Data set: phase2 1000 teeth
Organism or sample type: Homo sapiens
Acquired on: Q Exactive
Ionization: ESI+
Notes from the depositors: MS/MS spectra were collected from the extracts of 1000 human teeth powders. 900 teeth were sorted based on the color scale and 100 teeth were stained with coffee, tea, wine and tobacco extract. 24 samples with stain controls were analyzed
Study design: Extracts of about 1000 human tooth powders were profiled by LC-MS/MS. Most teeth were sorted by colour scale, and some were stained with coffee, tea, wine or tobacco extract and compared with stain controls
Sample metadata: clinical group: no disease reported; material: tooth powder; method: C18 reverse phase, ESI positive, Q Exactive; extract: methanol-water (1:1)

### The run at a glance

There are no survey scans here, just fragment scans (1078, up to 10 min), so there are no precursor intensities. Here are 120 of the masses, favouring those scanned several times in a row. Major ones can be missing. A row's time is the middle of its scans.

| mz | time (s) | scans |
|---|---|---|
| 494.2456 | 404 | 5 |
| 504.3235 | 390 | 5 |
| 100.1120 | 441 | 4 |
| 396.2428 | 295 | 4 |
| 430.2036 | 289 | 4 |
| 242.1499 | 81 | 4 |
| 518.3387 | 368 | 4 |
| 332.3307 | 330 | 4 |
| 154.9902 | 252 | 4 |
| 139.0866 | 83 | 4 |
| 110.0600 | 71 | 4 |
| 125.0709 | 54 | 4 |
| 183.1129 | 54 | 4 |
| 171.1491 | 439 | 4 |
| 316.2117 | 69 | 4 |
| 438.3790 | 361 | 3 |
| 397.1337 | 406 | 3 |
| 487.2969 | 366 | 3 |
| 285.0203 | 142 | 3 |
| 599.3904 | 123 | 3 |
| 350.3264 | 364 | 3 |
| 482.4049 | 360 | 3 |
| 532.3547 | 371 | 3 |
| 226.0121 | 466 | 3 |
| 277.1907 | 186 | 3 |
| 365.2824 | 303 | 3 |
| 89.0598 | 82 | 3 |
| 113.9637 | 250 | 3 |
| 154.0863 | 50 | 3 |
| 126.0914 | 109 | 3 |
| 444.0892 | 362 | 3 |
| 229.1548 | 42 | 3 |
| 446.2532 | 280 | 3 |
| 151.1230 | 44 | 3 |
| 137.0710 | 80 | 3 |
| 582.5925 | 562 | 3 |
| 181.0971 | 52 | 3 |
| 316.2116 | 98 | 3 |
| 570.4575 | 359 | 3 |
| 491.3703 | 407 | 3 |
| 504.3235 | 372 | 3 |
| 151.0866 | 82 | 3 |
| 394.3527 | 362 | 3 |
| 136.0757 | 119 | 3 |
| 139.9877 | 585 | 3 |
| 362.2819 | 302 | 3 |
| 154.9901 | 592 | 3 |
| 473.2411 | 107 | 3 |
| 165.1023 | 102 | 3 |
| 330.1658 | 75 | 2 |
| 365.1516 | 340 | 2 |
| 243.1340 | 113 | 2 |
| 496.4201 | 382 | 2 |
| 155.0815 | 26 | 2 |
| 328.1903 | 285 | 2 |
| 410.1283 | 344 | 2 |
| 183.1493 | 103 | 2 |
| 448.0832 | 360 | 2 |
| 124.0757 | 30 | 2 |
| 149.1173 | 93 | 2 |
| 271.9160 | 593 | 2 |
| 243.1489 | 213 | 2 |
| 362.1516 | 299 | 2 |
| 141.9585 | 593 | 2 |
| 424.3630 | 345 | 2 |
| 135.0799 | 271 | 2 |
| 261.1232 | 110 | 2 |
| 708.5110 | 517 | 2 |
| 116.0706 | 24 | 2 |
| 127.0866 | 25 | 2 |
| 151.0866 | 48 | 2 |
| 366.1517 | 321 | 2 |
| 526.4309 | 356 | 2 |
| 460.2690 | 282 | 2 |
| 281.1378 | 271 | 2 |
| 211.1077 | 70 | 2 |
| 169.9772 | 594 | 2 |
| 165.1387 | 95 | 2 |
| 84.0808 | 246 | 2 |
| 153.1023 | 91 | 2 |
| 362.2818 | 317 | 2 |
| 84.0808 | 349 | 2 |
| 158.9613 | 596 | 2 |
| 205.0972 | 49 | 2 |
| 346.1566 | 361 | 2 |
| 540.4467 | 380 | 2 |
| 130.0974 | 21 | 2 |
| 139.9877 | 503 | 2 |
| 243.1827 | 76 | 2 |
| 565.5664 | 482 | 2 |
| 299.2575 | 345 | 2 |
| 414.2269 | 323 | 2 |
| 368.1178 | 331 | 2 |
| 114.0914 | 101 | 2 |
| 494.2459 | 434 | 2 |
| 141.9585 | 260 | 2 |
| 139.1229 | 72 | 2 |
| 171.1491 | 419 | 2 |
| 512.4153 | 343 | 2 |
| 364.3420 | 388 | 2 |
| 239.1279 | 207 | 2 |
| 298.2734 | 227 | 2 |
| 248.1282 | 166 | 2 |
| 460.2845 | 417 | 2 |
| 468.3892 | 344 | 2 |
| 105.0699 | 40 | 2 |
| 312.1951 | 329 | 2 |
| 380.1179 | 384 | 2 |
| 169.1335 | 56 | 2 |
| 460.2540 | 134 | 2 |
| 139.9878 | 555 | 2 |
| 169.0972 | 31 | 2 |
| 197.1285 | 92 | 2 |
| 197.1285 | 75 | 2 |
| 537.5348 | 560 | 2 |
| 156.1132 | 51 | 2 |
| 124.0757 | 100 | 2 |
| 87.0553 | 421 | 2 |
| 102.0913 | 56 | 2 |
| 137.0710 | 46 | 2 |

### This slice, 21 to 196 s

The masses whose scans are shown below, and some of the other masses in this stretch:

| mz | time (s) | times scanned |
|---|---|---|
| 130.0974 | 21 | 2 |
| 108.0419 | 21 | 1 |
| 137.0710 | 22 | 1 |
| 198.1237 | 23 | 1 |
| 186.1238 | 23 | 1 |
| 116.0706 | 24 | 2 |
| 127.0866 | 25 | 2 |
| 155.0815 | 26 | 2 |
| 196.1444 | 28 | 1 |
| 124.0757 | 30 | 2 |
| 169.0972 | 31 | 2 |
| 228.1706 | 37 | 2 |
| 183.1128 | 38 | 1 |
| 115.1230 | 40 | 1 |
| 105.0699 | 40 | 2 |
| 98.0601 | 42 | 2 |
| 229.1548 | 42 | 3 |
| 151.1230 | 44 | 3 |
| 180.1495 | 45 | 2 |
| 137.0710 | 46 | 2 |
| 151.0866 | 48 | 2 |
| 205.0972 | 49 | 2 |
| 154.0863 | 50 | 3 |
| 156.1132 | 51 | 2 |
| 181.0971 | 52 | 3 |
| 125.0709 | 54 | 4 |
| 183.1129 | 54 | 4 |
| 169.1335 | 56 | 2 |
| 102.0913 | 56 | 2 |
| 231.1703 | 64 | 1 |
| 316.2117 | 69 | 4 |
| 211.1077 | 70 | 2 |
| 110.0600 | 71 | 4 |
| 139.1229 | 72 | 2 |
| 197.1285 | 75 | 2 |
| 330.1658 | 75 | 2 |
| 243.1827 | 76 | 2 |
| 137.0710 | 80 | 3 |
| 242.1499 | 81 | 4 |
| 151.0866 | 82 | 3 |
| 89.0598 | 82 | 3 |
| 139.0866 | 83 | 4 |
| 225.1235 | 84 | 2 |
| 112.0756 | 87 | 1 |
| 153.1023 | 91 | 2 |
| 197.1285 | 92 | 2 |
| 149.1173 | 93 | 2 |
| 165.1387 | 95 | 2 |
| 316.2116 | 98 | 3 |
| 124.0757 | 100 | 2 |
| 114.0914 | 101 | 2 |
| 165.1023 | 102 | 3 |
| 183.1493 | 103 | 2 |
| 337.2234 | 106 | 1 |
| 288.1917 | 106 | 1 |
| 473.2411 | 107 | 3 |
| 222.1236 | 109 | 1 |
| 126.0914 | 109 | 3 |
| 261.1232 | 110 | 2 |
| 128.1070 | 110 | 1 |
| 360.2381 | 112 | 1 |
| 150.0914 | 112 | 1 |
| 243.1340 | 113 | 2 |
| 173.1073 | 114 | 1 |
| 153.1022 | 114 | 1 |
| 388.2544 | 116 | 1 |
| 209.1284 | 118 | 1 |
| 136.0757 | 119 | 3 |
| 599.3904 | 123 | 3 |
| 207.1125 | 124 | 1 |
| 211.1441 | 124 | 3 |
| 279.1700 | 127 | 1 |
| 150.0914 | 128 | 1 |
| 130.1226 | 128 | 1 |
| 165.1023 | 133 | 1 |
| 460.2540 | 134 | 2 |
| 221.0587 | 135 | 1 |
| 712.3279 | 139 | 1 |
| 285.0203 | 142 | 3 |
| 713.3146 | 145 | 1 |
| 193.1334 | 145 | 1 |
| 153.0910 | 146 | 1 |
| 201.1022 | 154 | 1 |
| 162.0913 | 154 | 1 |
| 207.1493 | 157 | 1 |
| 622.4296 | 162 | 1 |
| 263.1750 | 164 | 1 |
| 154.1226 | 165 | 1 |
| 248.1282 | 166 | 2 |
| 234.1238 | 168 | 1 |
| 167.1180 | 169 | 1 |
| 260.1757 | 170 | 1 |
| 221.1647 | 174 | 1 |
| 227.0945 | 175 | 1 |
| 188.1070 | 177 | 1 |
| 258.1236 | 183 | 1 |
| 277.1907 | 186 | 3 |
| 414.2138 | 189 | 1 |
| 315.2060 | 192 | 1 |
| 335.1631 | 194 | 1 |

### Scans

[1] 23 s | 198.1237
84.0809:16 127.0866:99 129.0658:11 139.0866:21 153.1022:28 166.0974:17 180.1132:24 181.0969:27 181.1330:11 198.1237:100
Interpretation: Ion formula C9H16N3O2+; adduct and structure open. Estimated probability 0.99.
Assigned peaks:
  198.1237: C9H16N3O2+ precursor
  181.0969: C9H13N2O2+ (NH3 lost)
  180.1132: C9H14N3O+ (H2O lost)
  166.0974: C8H12N3O+ (CH4O lost)
  153.1022: C8H13N2O+ (CH3NO lost)
  139.0866: C7H11N2O+ (C2H5NO lost)
  129.0658: C5H9N2O2+ (C4H7N lost)
  127.0866: C6H11N2O+ (C3H5NO lost)
  84.0809: C5H10N+

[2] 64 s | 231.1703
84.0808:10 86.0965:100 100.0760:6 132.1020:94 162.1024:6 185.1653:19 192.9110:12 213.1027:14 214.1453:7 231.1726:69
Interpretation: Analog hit: 3-hydroxypentanoyl leucine | CCC(O)CC(=O)NC(CC(C)C)C(=O)O | [M+H]+ | delta -0.9840 | +HN -O. Likely C11H22N2O3, observed as [M+H]+. The link is tentative.
Assigned peaks:
  231.1726: C11H23N2O3+ precursor
  185.1653: C10H21N2O+ (CH2O2 lost)
  132.1020: C6H14NO2+ (C5H9NO lost)
  100.0760: C5H10NO+
  86.0965: C5H12N+

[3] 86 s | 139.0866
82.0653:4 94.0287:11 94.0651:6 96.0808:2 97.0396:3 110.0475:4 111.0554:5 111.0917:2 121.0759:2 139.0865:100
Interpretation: Ion C7H11N2O+, likely [M+H]+ of C7H10N2O; structure open. Estimated probability 0.87.
Assigned peaks:
  139.0865: C7H11N2O+ precursor
  121.0759: C7H9N2+ (H2O lost)
  111.0917: C6H11N2+ (CO lost)
  111.0554: C5H7N2O+ (C2H4 lost)
  110.0475: C5H6N2O+•
  97.0396: C4H5N2O+ (C3H6 lost)
  96.0808: C6H10N+ (HNCO lost)
  94.0651: C6H8N+ (CH3NO lost)
  94.0287: C5H4NO+ (C2H7N lost)
  82.0653: C5H8N+ (C2H3NO lost)

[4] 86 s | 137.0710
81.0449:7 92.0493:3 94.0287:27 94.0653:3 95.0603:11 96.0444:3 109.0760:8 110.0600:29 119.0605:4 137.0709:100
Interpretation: Ion formula C7H9N2O+; adduct and structure open. Estimated probability 1.00.
Assigned peaks:
  137.0709: C7H9N2O+ precursor
  119.0605: C7H7N2+ (H2O lost)
  110.0600: C6H8NO+ (HCN lost)
  109.0760: C6H9N2+ (CO lost)
  96.0444: C5H6NO+ (C2H3N lost)
  95.0603: C5H7N2+ (C2H2O lost)
  94.0653: C6H8N+ (HNCO lost)
  94.0287: C5H4NO+ (C2H5N lost)
  92.0493: C6H6N+ (CH3NO lost)
  81.0449: C4H5N2+ (C3H4O lost)

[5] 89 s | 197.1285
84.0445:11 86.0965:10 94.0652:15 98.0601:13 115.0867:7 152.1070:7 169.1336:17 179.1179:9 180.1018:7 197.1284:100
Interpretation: Ion formula C10H17N2O2+; adduct and structure open. Estimated probability 0.98.
Assigned peaks:
  197.1284: C10H17N2O2+ precursor
  180.1018: C10H14NO2+ (NH3 lost)
  179.1179: C10H15N2O+ (H2O lost)
  169.1336: C9H17N2O+ (CO lost)
  152.1070: C9H14NO+ (CH3NO lost)
  115.0867: C5H11N2O+ (C5H6O lost)
  98.0601: C5H8NO+ (C5H9NO lost)
  94.0652: C6H8N+
  86.0965: C5H12N+
  84.0445: C4H6NO+

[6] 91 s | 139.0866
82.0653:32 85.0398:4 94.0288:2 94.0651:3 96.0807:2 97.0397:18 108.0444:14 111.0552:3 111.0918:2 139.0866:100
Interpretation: Ion formula C7H11N2O+; adduct and structure open. Estimated probability 1.00.
Assigned peaks:
  139.0866: C7H11N2O+ precursor
  111.0918: C6H11N2+ (CO lost)
  111.0552: C5H7N2O+ (C2H4 lost)
  108.0444: C6H6NO+ (CH5N lost)
  97.0397: C4H5N2O+ (C3H6 lost)
  96.0807: C6H10N+ (HNCO lost)
  94.0651: C6H8N+ (CH3NO lost)
  94.0288: C5H4NO+ (C2H7N lost)
  85.0398: C3H5N2O+ (C4H6 lost)
  82.0653: C5H8N+ (C2H3NO lost)

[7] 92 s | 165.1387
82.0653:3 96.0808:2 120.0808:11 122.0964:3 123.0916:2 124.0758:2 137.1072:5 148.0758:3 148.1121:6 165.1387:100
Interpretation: Ion C10H17N2+, likely [M+H]+ of C10H16N2; structure open. Estimated probability 0.82.
Assigned peaks:
  165.1387: C10H17N2+ precursor
  148.1121: C10H14N+ (NH3 lost)
  137.1072: C8H13N2+ (C2H4 lost)
  123.0916: C7H11N2+ (C3H6 lost)
  122.0964: C8H12N+ (C2H5N lost)
  120.0808: C8H10N+ (C2H7N lost)
  96.0808: C6H10N+ (C4H7N lost)
  82.0653: C5H8N+ (C5H9N lost)

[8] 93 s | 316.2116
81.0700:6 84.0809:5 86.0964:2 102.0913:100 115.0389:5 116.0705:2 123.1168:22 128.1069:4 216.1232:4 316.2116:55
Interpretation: Ion C16H30NO5+, likely [M+H]+ of C16H29NO5; structure open. Estimated probability 0.91. Class: Fatty Acyls.
Assigned peaks:
  316.2116: C16H30NO5+ precursor
  123.1168: C9H15+
  115.0389: C5H7O3+
  102.0913: C5H12NO+
  84.0809: C5H10N+
  81.0700: C6H9+
Chance of each structure for C16H29NO5 [M+H]+:
  0.11 COC(=O)CCC(=O)OCCN1C(C)(C)CC(O)CC1(C)C
  0.03 CC1(C)CC(OC(=O)CCCC(=O)O)CC(C)(C)N1CCO (in silico)
  0.03 COC(=O)CCC(=O)OC1CC(C)(C)N(CCO)C(C)(C)C1 (in silico)
  0.83 not listed

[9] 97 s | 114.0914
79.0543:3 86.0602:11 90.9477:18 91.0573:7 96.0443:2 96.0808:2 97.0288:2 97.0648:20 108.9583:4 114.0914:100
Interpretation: Ion formula C6H12NO+; adduct and structure open. Estimated probability 0.99.
Assigned peaks:
  114.0914: C6H12NO+ precursor
  97.0648: C6H9O+ (NH3 lost)
  96.0808: C6H10N+ (H2O lost)
  86.0602: C4H8NO+ (C2H4 lost)
  79.0543: C6H7+ (H2O + NH3 lost)

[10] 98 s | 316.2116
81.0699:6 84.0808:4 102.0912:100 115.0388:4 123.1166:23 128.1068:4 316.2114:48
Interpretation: Ion C16H30NO5+, likely [M+H]+ of C16H29NO5; structure open. Estimated probability 0.91.
Assigned peaks:
  316.2114: C16H30NO5+ precursor
  123.1166: C9H15+
  115.0388: C5H7O3+
  102.0912: C5H12NO+
  84.0808: C5H10N+
  81.0699: C6H9+
Chance of each structure for C16H29NO5 [M+H]+:
  0.11 COC(=O)CCC(=O)OCCN1C(C)(C)CC(O)CC1(C)C
  0.03 CC1(C)CC(OC(=O)CCCC(=O)O)CC(C)(C)N1CCO (in silico)
  0.03 COC(=O)CCC(=O)OC1CC(C)(C)N(CCO)C(C)(C)C1 (in silico)
  0.83 not listed

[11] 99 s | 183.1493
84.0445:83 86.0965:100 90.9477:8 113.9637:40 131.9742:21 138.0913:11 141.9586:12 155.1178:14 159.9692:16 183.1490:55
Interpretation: Ion formula C10H19N2O+; adduct and structure open. Estimated probability 0.99.
Assigned peaks:
  183.1490: C10H19N2O+ precursor
  155.1178: C8H15N2O+ (C2H4 lost)
  138.0913: C8H12NO+ (C2H7N lost)
  86.0965: C5H12N+ (C5H7NO lost)
  84.0445: C4H6NO+ (C6H13N lost)

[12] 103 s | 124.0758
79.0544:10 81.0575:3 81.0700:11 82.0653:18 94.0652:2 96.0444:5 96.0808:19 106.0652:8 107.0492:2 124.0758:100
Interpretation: Ion formula C7H10NO+; adduct and structure open. Estimated probability 0.99.
Assigned peaks:
  124.0758: C7H10NO+ precursor
  107.0492: C7H7O+ (NH3 lost)
  106.0652: C7H8N+ (H2O lost)
  96.0808: C6H10N+ (CO lost)
  96.0444: C5H6NO+ (C2H4 lost)
  94.0652: C6H8N+ (CH2O lost)
  82.0653: C5H8N+ (C2H2O lost)
  81.0700: C6H9+ (HNCO lost)
  79.0544: C6H7+ (CH3NO lost)

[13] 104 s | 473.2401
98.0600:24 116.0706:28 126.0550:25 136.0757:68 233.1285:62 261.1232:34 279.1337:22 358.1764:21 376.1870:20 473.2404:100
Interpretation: Ion C24H33N4O6+, likely [M+H]+ of C24H32N4O6; structure open. Estimated probability 0.99. Class: Polypeptides.
Assigned peaks:
  473.2404: C24H33N4O6+ precursor
  376.1870: C19H26N3O5+ (C5H7NO lost)
  358.1764: C19H24N3O4+
  279.1337: C14H19N2O4+
  261.1232: C14H17N2O3+
  233.1285: C13H17N2O2+
  136.0757: C8H10NO+
  126.0550: C6H8NO2+
  116.0706: C5H10NO2+
  98.0600: C5H8NO+
Chance of each structure for C24H32N4O6 [M+H]+:
  0.23 O=C(O)C1CCCN1C(=O)C(Cc1ccc(O)cc1)NC(=O)C1CCCN1C(=O)C1CCCN1 (in silico)
  0.77 not listed

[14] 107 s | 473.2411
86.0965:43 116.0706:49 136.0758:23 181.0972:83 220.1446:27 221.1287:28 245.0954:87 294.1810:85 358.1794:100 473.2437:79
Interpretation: Ion C21H37N4O6S+, likely [M+H]+ of C21H36N4O6S; structure open. Estimated probability 0.97. Class: Polypeptides.
Assigned peaks:
  473.2437: C21H37N4O6S+ precursor
  358.1794: C16H28N3O4S+
  294.1810: C15H24N3O3+
  221.1287: C12H17N2O2+
  220.1446: C12H18N3O+
  181.0972: C9H13N2O2+
  136.0758: C8H10NO+
  116.0706: C5H10NO2+
  86.0965: C5H12N+
Chance of each structure for C21H36N4O6S [M+H]+:
  0.15 CC(C)CC(NC(=O)C1CCCN1C(=O)C(N)CCS(C)=O)C(=O)N1CCCC1C(=O)O (in silico)
  0.05 CCC(C)C(NC(=O)C1CCCN1C(=O)C(N)CCS(C)=O)C(=O)N1CCCC1C(=O)O (in silico)
  0.80 not listed

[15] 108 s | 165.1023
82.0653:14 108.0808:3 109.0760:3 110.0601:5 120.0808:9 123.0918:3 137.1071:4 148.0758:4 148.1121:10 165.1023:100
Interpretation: Ion formula C9H13N2O+; adduct and structure open. Estimated probability 0.93.
Assigned peaks:
  165.1023: C9H13N2O+ precursor
  148.0758: C9H10NO+ (NH3 lost)
  137.1071: C8H13N2+ (CO lost)
  123.0918: C7H11N2+ (C2H2O lost)
  120.0808: C8H10N+ (CH3NO lost)
  110.0601: C6H8NO+ (C3H5N lost)
  109.0760: C6H9N2+ (C3H4O lost)
  108.0808: C7H10N+ (C2H3NO lost)
  82.0653: C5H8N+ (C4H5NO lost)

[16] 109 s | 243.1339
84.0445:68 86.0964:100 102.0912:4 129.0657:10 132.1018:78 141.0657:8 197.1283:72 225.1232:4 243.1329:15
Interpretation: Ion C11H19N2O4+, likely [M+H]+ of C11H18N2O4; structure open. Estimated probability 0.83. Class: Carboxylic acids and derivatives.
Assigned peaks:
  243.1329: C11H19N2O4+ precursor
  197.1283: C10H17N2O2+ (CH2O2 lost)
  141.0657: C6H9N2O2+
  132.1018: C6H14NO2+
  129.0657: C5H9N2O2+
  102.0912: C5H12NO+
  86.0964: C5H12N+
  84.0445: C4H6NO+
Chance of each structure for C11H18N2O4 [M+H]+:
  0.07 3-(5-butan-2-yl-3,6-dioxopiperazin-2-yl)propanoic acid, CCC(C)C1NC(=O)C(CCC(=O)O)NC1=O
  0.06 PyroglutamylIsoleucine, CCC(C)C(NC(=O)C1CCC(=O)N1)C(=O)O
  0.05 Pyroglutamylleucine, CC(C)CC(NC(=O)C1CCC(=O)N1)C(=O)O
  0.82 not listed

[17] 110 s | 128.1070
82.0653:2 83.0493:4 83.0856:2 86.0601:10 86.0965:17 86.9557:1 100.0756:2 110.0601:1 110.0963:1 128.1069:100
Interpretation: Ion formula C7H14NO+; adduct and structure open. Estimated probability 1.00.
Assigned peaks:
  128.1069: C7H14NO+ precursor
  110.0963: C7H12N+ (H2O lost)
  100.0756: C5H10NO+ (C2H4 lost)
  86.0965: C5H12N+ (C2H2O lost)
  86.0601: C4H8NO+ (C3H6 lost)
  83.0856: C6H11+ (CH3NO lost)
  83.0493: C5H7O+ (C2H7N lost)
  82.0653: C5H8N+ (C2H6O lost)

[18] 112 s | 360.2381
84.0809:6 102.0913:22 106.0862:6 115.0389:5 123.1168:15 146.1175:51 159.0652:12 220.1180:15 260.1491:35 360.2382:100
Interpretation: Ion C18H34NO6+, likely [M+H]+ of C18H33NO6; structure open. Estimated probability 0.99. Class: Fatty Acyls.
Assigned peaks:
  360.2382: C18H34NO6+ precursor
  260.1491: C12H22NO5+
  220.1180: C9H18NO5+
  159.0652: C7H11O4+
  146.1175: C7H16NO2+
  123.1168: C9H15+
  115.0389: C5H7O3+
  106.0862: C4H12NO2+
  102.0913: C5H12NO+
  84.0809: C5H10N+
Chance of each structure for C18H33NO6 [M+H]+:
  0.13 COC(=O)CCC(=O)OCCOCCN1C(C)(C)CC(O)CC1(C)C (in silico)
  0.07 COC(=O)CCC(=O)OC1CC(C)(C)N(OCC(C)(C)O)C(C)(C)C1
  0.80 not listed

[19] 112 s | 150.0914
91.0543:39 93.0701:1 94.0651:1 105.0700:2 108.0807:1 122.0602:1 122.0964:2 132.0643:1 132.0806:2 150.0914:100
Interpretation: Ion formula C9H12NO+; adduct and structure open. Estimated probability 1.00. Class: Benzene and substituted derivatives.
Assigned peaks:
  150.0914: C9H12NO+ precursor
  132.0806: C9H10N+ (H2O lost)
  122.0964: C8H12N+ (CO lost)
  105.0700: C8H9+ (CH3NO lost)
  91.0543: C7H7+ (C2H5NO lost)

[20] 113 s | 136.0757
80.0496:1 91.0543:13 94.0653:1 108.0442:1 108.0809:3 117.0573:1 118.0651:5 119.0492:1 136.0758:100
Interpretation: Ion formula C8H10NO+; adduct and structure open. Estimated probability 1.00.
Assigned peaks:
  136.0758: C8H10NO+ precursor
  119.0492: C8H7O+ (NH3 lost)
  118.0651: C8H8N+ (H2O lost)
  108.0809: C7H10N+ (CO lost)
  108.0442: C6H6NO+ (C2H4 lost)
  94.0653: C6H8N+ (C2H2O lost)
  91.0543: C7H7+ (CH3NO lost)
  80.0496: C5H6N+ (C3H4O lost)

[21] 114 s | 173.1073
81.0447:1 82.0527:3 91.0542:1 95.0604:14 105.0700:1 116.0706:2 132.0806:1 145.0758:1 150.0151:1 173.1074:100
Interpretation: Ion formula C11H13N2+; adduct and structure open. Estimated probability 0.98. Class: Benzene and substituted derivatives.
Assigned peaks:
  173.1074: C11H13N2+ precursor
  145.0758: C9H9N2+ (C2H4 lost)
  132.0806: C9H10N+ (C2H3N lost)
  105.0700: C8H9+ (C3H4N2 lost)
  95.0604: C5H7N2+ (C6H6 lost)
  91.0542: C7H7+ (C4H6N2 lost)
  81.0447: C4H5N2+ (C7H8 lost)

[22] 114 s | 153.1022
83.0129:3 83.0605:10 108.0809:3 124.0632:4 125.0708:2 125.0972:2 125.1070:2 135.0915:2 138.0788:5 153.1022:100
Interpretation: Ion formula C8H13N2O+; adduct and structure open. Estimated probability 1.00.
Assigned peaks:
  153.1022: C8H13N2O+ precursor
  138.0788: C7H10N2O+•
  135.0915: C8H11N2+ (H2O lost)
  125.1070: C7H13N2+ (CO lost)
  125.0708: C6H9N2O+ (C2H4 lost)
  124.0632: C6H8N2O+•
  108.0809: C7H10N+ (CH3NO lost)
  83.0605: C4H7N2+ (C4H6O lost)

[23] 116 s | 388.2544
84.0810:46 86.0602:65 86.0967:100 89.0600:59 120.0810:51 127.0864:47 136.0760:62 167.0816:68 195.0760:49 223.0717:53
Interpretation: Ion formula C16H38NO9+; adduct and structure open. A better scan would help confirm this.

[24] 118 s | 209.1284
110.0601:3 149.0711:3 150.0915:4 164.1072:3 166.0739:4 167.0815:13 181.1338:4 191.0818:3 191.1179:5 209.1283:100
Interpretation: Ion formula C11H17N2O2+; adduct and structure open. Estimated probability 0.91.
Assigned peaks:
  209.1283: C11H17N2O2+ precursor
  191.1179: C11H15N2O+ (H2O lost)
  181.1338: C10H17N2O+ (CO lost)
  167.0815: C8H11N2O2+ (C3H6 lost)
  166.0739: C8H10N2O2+•
  164.1072: C10H14NO+ (CH3NO lost)
  150.0915: C9H12NO+ (C2H5NO lost)
  149.0711: C8H9N2O+ (C3H8O lost)
  110.0601: C6H8NO+ (C5H9NO lost)

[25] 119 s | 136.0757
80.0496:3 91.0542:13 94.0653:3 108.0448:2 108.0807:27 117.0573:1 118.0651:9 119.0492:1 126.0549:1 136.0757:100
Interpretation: Ion formula C8H10NO+; adduct and structure open. Estimated probability 1.00.
Assigned peaks:
  136.0757: C8H10NO+ precursor
  119.0492: C8H7O+ (NH3 lost)
  118.0651: C8H8N+ (H2O lost)
  108.0807: C7H10N+ (CO lost)
  108.0448: C6H6NO+ (C2H4 lost)
  94.0653: C6H8N+ (C2H2O lost)
  91.0542: C7H7+ (CH3NO lost)
  80.0496: C5H6N+ (C3H4O lost)

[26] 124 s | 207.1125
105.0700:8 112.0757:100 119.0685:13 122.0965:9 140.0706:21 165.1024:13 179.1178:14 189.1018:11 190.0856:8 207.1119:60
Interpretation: Ion formula C11H15N2O2+; adduct and structure open. Estimated probability 0.97.
Assigned peaks:
  207.1119: C11H15N2O2+ precursor
  190.0856: C11H12NO2+ (NH3 lost)
  189.1018: C11H13N2O+ (H2O lost)
  179.1178: C10H15N2O+ (CO lost)
  165.1024: C9H13N2O+ (C2H2O lost)
  140.0706: C7H10NO2+ (C4H5N lost)
  122.0965: C8H12N+ (C3H3NO2 lost)
  112.0757: C6H10NO+ (C5H5NO lost)
  105.0700: C8H9+

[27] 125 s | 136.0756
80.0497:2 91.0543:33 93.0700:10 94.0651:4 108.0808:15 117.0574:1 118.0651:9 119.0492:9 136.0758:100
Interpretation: Ion formula C8H10NO+; adduct and structure open. Estimated probability 1.00.
Assigned peaks:
  136.0758: C8H10NO+ precursor
  119.0492: C8H7O+ (NH3 lost)
  118.0651: C8H8N+ (H2O lost)
  108.0808: C7H10N+ (CO lost)
  94.0651: C6H8N+ (C2H2O lost)
  93.0700: C7H9+ (HNCO lost)
  91.0543: C7H7+ (CH3NO lost)
  80.0497: C5H6N+ (C3H4O lost)

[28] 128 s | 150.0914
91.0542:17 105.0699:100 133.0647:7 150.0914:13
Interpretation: Ion formula C9H12NO+; adduct and structure open. Estimated probability 1.00. Class: Benzene and substituted derivatives.
Assigned peaks:
  150.0914: C9H12NO+ precursor
  133.0647: C9H9O+ (NH3 lost)
  105.0699: C8H9+ (CH3NO lost)
  91.0542: C7H7+ (C2H5NO lost)

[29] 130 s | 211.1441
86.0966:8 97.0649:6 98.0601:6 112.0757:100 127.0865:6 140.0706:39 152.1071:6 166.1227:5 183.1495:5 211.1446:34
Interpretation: Ion C11H19N2O2+, likely [M+H]+ of C11H18N2O2; structure open. Estimated probability 0.76.
Assigned peaks:
  211.1446: C11H19N2O2+ precursor
  183.1495: C10H19N2O+ (CO lost)
  166.1227: C10H16NO+ (CH3NO lost)
  152.1071: C9H14NO+ (C2H5NO lost)
  140.0706: C7H10NO2+ (C4H9N lost)
  127.0865: C6H11N2O+ (C5H8O lost)
  112.0757: C6H10NO+ (C5H9NO lost)
  98.0601: C5H8NO+
  97.0649: C6H9O+
  86.0966: C5H12N+
Chance of each structure for C11H18N2O2 [M+H]+:
  0.14 Cyclo(proline-leucine), CC(C)CC1NC(=O)C2CCCN2C1=O
  0.04 3-methyl-N-(2-oxoazepan-3-yl)but-2-enamide, CC(C)=CC(=O)NC1CCCCNC1=O
  0.82 not listed

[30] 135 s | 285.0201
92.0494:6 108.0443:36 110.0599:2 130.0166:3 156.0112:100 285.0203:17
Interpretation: C10H9ClN4O2S, seen as [M+H]+. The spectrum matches Sulfachloropyridazine, Nc1ccc(S(=O)(=O)Nc2ccc(Cl)nn2)cc1 (MSI level 2).
Assigned peaks:
  285.0203: C10H10ClN4O2S+ precursor
  156.0112: C6H6NO2S+ (piece *S(=O)(=O)c1ccc(N)cc1)
  130.0166: C4H5ClN3+ (piece *Nc1ccc(Cl)nn1)
  110.0599: C6H8NO+
  108.0443: C6H6NO+
  92.0494: C6H6N+ (piece *c1ccc(N)cc1)

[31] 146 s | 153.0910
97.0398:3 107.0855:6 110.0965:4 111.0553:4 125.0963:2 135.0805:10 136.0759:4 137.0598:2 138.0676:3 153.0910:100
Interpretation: Ion formula C9H13O2+; adduct and structure open. Estimated probability 1.00.
Assigned peaks:
  153.0910: C9H13O2+ precursor
  138.0676: C8H10O2+•
  137.0598: C8H9O2+ (CH4 lost)
  135.0805: C9H11O+ (H2O lost)
  125.0963: C8H13O+ (CO lost)
  107.0855: C8H11+ (CH2O2 lost)
Chance of each structure for C9H12O2 [M+H]+:
  0.10 CC1=CC(=O)CC(C)(C)C1=O
  0.07 6,6-dimethylbicyclo[3.1.1]heptane-2,4-dione, CC1(C)C2CC1C(=O)CC2=O
  0.04 1,7-dimethylbicyclo[2.2.1]heptane-2,3-dione, CC1C2CCC1(C)C(=O)C2=O
  0.79 not listed

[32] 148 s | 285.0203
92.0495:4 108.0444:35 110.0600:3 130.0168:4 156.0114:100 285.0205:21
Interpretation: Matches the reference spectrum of Sulfachloropyridazine. Formula C10H9ClN4O2S, ion [M+H]+, structure Nc1ccc(S(=O)(=O)Nc2ccc(Cl)nn2)cc1. Belongs to Benzenoids > Benzene and substituted derivatives.
Assigned peaks:
  285.0205: C10H10ClN4O2S+ precursor
  156.0114: C6H6NO2S+ (piece *S(=O)(=O)c1ccc(N)cc1)
  130.0168: C4H5ClN3+ (piece *Nc1ccc(Cl)nn1)
  110.0600: C6H8NO+
  108.0444: C6H6NO+
  92.0495: C6H6N+ (piece *c1ccc(N)cc1)

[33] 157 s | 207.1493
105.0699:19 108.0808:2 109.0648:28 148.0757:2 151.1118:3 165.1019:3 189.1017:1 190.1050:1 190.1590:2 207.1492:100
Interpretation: Ion C12H19N2O+, likely [M+H]+ of C12H18N2O; structure open. Estimated probability 0.92.
Assigned peaks:
  207.1492: C12H19N2O+ precursor
  165.1019: C9H13N2O+ (C3H6 lost)
  151.1118: C10H15O+ (C2H4N2 lost)
  148.0757: C9H10NO+ (C3H9N lost)
  109.0648: C7H9O+ (C5H10N2 lost)
  108.0808: C7H10N+ (C5H9NO lost)
  105.0699: C8H9+

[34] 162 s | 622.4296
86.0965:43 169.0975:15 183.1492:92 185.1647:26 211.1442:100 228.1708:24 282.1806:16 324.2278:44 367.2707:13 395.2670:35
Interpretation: By mass alone: 86.0965 C5H12N+.

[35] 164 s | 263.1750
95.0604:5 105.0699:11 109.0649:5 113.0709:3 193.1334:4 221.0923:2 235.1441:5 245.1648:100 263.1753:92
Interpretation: Ion formula C15H23N2O2+; adduct and structure open. Estimated probability 1.00.
Assigned peaks:
  263.1753: C15H23N2O2+ precursor
  245.1648: C15H21N2O+ (H2O lost)
  235.1441: C13H19N2O2+ (C2H4 lost)
  109.0649: C7H9O+
  105.0699: C8H9+
  95.0604: C5H7N2+

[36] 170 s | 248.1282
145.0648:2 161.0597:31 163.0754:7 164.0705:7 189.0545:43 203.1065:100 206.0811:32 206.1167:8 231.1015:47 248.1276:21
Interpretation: Ion formula C14H18NO3+; adduct and structure open. Estimated probability 1.00.
Assigned peaks:
  248.1276: C14H18NO3+ precursor
  231.1015: C14H15O3+ (NH3 lost)
  206.1167: C12H16NO2+ (C2H2O lost)
  206.0811: C11H12NO3+ (C3H6 lost)
  203.1065: C13H15O2+ (CH3NO lost)
  189.0545: C11H9O3+ (C3H9N lost)
  164.0705: C9H10NO2+ (C5H8O lost)
  163.0754: C10H11O2+ (C4H7NO lost)
  161.0597: C10H9O2+ (C4H9NO lost)

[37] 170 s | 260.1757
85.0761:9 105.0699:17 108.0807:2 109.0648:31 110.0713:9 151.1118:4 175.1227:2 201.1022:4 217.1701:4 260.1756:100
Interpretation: Formula only (level 4): C15H21N3O, [M+H]+.
Assigned peaks:
  260.1756: C15H22N3O+ precursor
  217.1701: C14H21N2+ (HNCO lost)
  201.1022: C12H13N2O+ (C3H9N lost)
  175.1227: C11H15N2+ (C4H7NO lost)
  151.1118: C10H15O+
  110.0713: C5H8N3+
  109.0648: C7H9O+
  108.0807: C7H10N+
  105.0699: C8H9+
  85.0761: C4H9N2+

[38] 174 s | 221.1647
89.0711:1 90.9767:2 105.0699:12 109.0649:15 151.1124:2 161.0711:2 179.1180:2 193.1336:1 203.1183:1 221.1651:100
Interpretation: Ion C13H21N2O+, likely [M+H]+ of C13H20N2O; structure open. Estimated probability 0.81.
Assigned peaks:
  221.1651: C13H21N2O+ precursor
  193.1336: C11H17N2O+ (C2H4 lost)
  179.1180: C10H15N2O+ (C3H6 lost)
  151.1124: C10H15O+ (C3H6N2 lost)
  109.0649: C7H9O+
  105.0699: C8H9+
  89.0711: C3H9N2O+

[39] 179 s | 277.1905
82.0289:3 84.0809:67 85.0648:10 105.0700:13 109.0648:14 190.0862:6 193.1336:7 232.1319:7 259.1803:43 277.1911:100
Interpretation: Ion C16H25N2O2+, likely [M+H]+ of C16H24N2O2; structure open. Estimated probability 0.73.
Assigned peaks:
  277.1911: C16H25N2O2+ precursor
  259.1803: C16H23N2O+ (H2O lost)
  193.1336: C11H17N2O+ (C5H8O lost)
  190.0862: C11H12NO2+ (C5H13N lost)
  109.0648: C7H9O+
  105.0700: C8H9+
  85.0648: C5H9O+
  84.0809: C5H10N+
  82.0289: C4H4NO+

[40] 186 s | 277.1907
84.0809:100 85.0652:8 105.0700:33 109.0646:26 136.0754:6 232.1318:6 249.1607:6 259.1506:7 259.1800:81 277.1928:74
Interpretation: Ion C16H25N2O2+, likely [M+H]+ of C16H24N2O2; structure open. Estimated probability 0.71.
Assigned peaks:
  277.1928: C16H25N2O2+ precursor
  259.1800: C16H23N2O+ (H2O lost)
  249.1607: C14H21N2O2+ (C2H4 lost)
  136.0754: C8H10NO+
  109.0646: C7H9O+
  105.0700: C8H9+
  85.0652: C5H9O+
  84.0809: C5H10N+

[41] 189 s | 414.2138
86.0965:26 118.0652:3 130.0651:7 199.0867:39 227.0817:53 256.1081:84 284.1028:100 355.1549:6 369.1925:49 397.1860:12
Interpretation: Ion formula C21H28N5O4+; adduct and structure open. Estimated probability 0.99. Class: Carboxylic acids and derivatives.
Assigned peaks:
  397.1860: C21H25N4O4+ (NH3 lost)
  369.1925: C20H25N4O3+ (CH3NO lost)
  284.1028: C15H14N3O3+
  256.1081: C14H14N3O2+
  227.0817: C13H11N2O2+
  199.0867: C12H11N2O+
  130.0651: C9H8N+
  86.0965: C5H12N+

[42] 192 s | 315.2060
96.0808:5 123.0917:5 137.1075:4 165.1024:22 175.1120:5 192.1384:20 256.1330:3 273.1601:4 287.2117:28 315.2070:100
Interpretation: Ion formula C19H27N2O2+; adduct and structure open. Estimated probability 0.96.
Assigned peaks:
  315.2070: C19H27N2O2+ precursor
  287.2117: C18H27N2O+ (CO lost)
  273.1601: C16H21N2O2+ (C3H6 lost)
  256.1330: C16H18NO2+ (C3H9N lost)
  192.1384: C12H18NO+
  175.1120: C12H15O+
  165.1024: C9H13N2O+
  137.1075: C8H13N2+
  123.0917: C7H11N2+
  96.0808: C6H10N+

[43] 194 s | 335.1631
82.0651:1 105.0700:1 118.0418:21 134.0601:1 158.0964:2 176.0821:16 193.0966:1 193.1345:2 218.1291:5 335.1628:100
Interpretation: By mass alone: 158.0964 C11H12N+, 105.0700 C8H9+, 82.0651 C5H8N+. Tentative formulas, best first: C17H24ClN4O+ 0.26.

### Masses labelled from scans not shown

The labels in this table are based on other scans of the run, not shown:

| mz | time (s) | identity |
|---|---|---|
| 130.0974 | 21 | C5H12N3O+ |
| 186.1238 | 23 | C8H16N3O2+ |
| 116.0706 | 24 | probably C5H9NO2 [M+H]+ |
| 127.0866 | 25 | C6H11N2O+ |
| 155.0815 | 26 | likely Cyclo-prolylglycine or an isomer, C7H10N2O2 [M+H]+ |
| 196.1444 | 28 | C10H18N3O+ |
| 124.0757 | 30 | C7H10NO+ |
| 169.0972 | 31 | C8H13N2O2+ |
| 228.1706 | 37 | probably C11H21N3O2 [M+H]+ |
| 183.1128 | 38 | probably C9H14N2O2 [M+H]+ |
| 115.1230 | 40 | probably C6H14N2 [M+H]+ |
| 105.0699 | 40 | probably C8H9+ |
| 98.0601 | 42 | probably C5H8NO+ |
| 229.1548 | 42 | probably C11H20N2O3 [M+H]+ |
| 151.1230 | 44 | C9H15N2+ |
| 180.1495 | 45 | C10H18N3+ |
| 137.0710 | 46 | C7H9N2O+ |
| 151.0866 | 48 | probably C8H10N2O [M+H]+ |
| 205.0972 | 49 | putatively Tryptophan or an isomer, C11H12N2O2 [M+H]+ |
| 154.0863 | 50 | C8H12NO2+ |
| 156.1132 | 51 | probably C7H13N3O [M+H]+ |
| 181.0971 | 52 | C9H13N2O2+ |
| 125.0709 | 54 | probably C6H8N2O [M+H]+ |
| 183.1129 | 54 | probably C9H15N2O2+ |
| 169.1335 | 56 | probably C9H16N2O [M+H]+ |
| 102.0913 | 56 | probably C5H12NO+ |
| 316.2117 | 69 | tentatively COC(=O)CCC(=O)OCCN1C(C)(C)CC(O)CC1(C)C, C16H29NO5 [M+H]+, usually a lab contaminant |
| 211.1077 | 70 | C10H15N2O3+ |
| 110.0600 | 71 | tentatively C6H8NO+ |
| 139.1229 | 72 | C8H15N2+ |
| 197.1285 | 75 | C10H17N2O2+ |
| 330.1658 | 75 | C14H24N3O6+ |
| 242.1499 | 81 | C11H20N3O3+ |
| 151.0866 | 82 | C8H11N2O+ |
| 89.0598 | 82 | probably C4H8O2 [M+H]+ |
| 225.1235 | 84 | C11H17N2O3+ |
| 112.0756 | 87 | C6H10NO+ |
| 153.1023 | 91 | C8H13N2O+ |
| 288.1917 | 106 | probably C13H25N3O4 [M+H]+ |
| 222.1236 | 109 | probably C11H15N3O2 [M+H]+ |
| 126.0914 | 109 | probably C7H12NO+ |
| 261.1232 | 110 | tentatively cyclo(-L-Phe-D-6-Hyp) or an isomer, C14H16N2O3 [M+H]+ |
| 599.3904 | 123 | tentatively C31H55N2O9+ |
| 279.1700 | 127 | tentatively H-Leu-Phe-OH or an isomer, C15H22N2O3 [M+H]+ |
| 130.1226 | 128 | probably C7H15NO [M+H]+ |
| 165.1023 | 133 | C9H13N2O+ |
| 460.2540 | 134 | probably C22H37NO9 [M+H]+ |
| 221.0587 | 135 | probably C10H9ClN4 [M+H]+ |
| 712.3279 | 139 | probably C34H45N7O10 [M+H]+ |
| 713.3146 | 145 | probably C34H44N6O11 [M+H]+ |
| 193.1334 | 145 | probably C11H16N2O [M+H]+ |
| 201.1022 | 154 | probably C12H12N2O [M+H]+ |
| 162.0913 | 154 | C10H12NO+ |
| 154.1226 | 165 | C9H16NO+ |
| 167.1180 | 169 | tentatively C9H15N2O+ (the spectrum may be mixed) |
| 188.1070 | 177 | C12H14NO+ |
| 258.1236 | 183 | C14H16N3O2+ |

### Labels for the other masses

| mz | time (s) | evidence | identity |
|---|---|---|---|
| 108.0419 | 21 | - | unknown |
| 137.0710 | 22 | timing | probably [M+H-H2O]+ of the molecule that gives 155.0815 (likely Cyclo-prolylglycine or an isomer) |
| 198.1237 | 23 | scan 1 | C9H16N3O2+ |
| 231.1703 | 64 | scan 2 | probably C11H22N2O3 [M+H]+ |
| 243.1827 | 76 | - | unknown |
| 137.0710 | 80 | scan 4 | C7H9N2O+ |
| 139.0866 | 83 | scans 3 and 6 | probably C7H10N2O [M+H]+ |
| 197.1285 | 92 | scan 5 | C10H17N2O2+ |
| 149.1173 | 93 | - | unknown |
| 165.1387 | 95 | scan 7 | probably C10H16N2 [M+H]+ |
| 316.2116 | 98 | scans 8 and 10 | probably C16H29NO5 [M+H]+ |
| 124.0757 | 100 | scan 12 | C7H10NO+ |
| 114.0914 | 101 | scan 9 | C6H12NO+ |
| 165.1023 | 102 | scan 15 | C9H13N2O+ |
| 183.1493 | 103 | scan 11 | C10H19N2O+ |
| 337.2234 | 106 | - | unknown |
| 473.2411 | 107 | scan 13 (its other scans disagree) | probably C24H32N4O6 [M+H]+ |
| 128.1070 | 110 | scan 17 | C7H14NO+ |
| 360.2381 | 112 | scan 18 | probably C18H33NO6 [M+H]+ |
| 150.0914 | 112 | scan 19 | C9H12NO+ |
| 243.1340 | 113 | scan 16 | probably C11H18N2O4 [M+H]+ |
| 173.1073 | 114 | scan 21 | C11H13N2+ |
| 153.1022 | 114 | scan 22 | C8H13N2O+ |
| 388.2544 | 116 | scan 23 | probably C16H38NO9+ |
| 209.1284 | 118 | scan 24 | C11H17N2O2+ |
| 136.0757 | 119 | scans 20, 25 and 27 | C8H10NO+ |
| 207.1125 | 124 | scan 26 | C11H15N2O2+ |
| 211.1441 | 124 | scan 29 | probably C11H18N2O2 [M+H]+ |
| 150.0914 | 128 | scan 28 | C9H12NO+ |
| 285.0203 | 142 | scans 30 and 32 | putatively Sulfachloropyridazine, C10H9ClN4O2S [M+H]+, often an added standard |
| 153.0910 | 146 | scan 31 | C9H13O2+ |
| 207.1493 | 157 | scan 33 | probably C12H18N2O [M+H]+ |
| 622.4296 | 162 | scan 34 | unknown |
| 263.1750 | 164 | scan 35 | C15H23N2O2+ |
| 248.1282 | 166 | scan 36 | C14H18NO3+ |
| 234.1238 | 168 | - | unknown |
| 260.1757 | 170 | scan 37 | probably C15H21N3O [M+H]+ |
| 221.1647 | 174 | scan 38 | probably C13H20N2O [M+H]+ |
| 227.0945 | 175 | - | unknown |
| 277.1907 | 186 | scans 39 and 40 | probably C16H24N2O2 [M+H]+ |
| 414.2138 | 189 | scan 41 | C21H28N5O4+ |
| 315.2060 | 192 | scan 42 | C19H27N2O2+ |
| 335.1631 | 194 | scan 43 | unknown |

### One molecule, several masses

- At 26 s, 2 masses probably come from one molecule, likely Cyclo-prolylglycine or an isomer (C7H10N2O2): 155.0815 [M+H]+ and 137.0710 [M+H-H2O]+.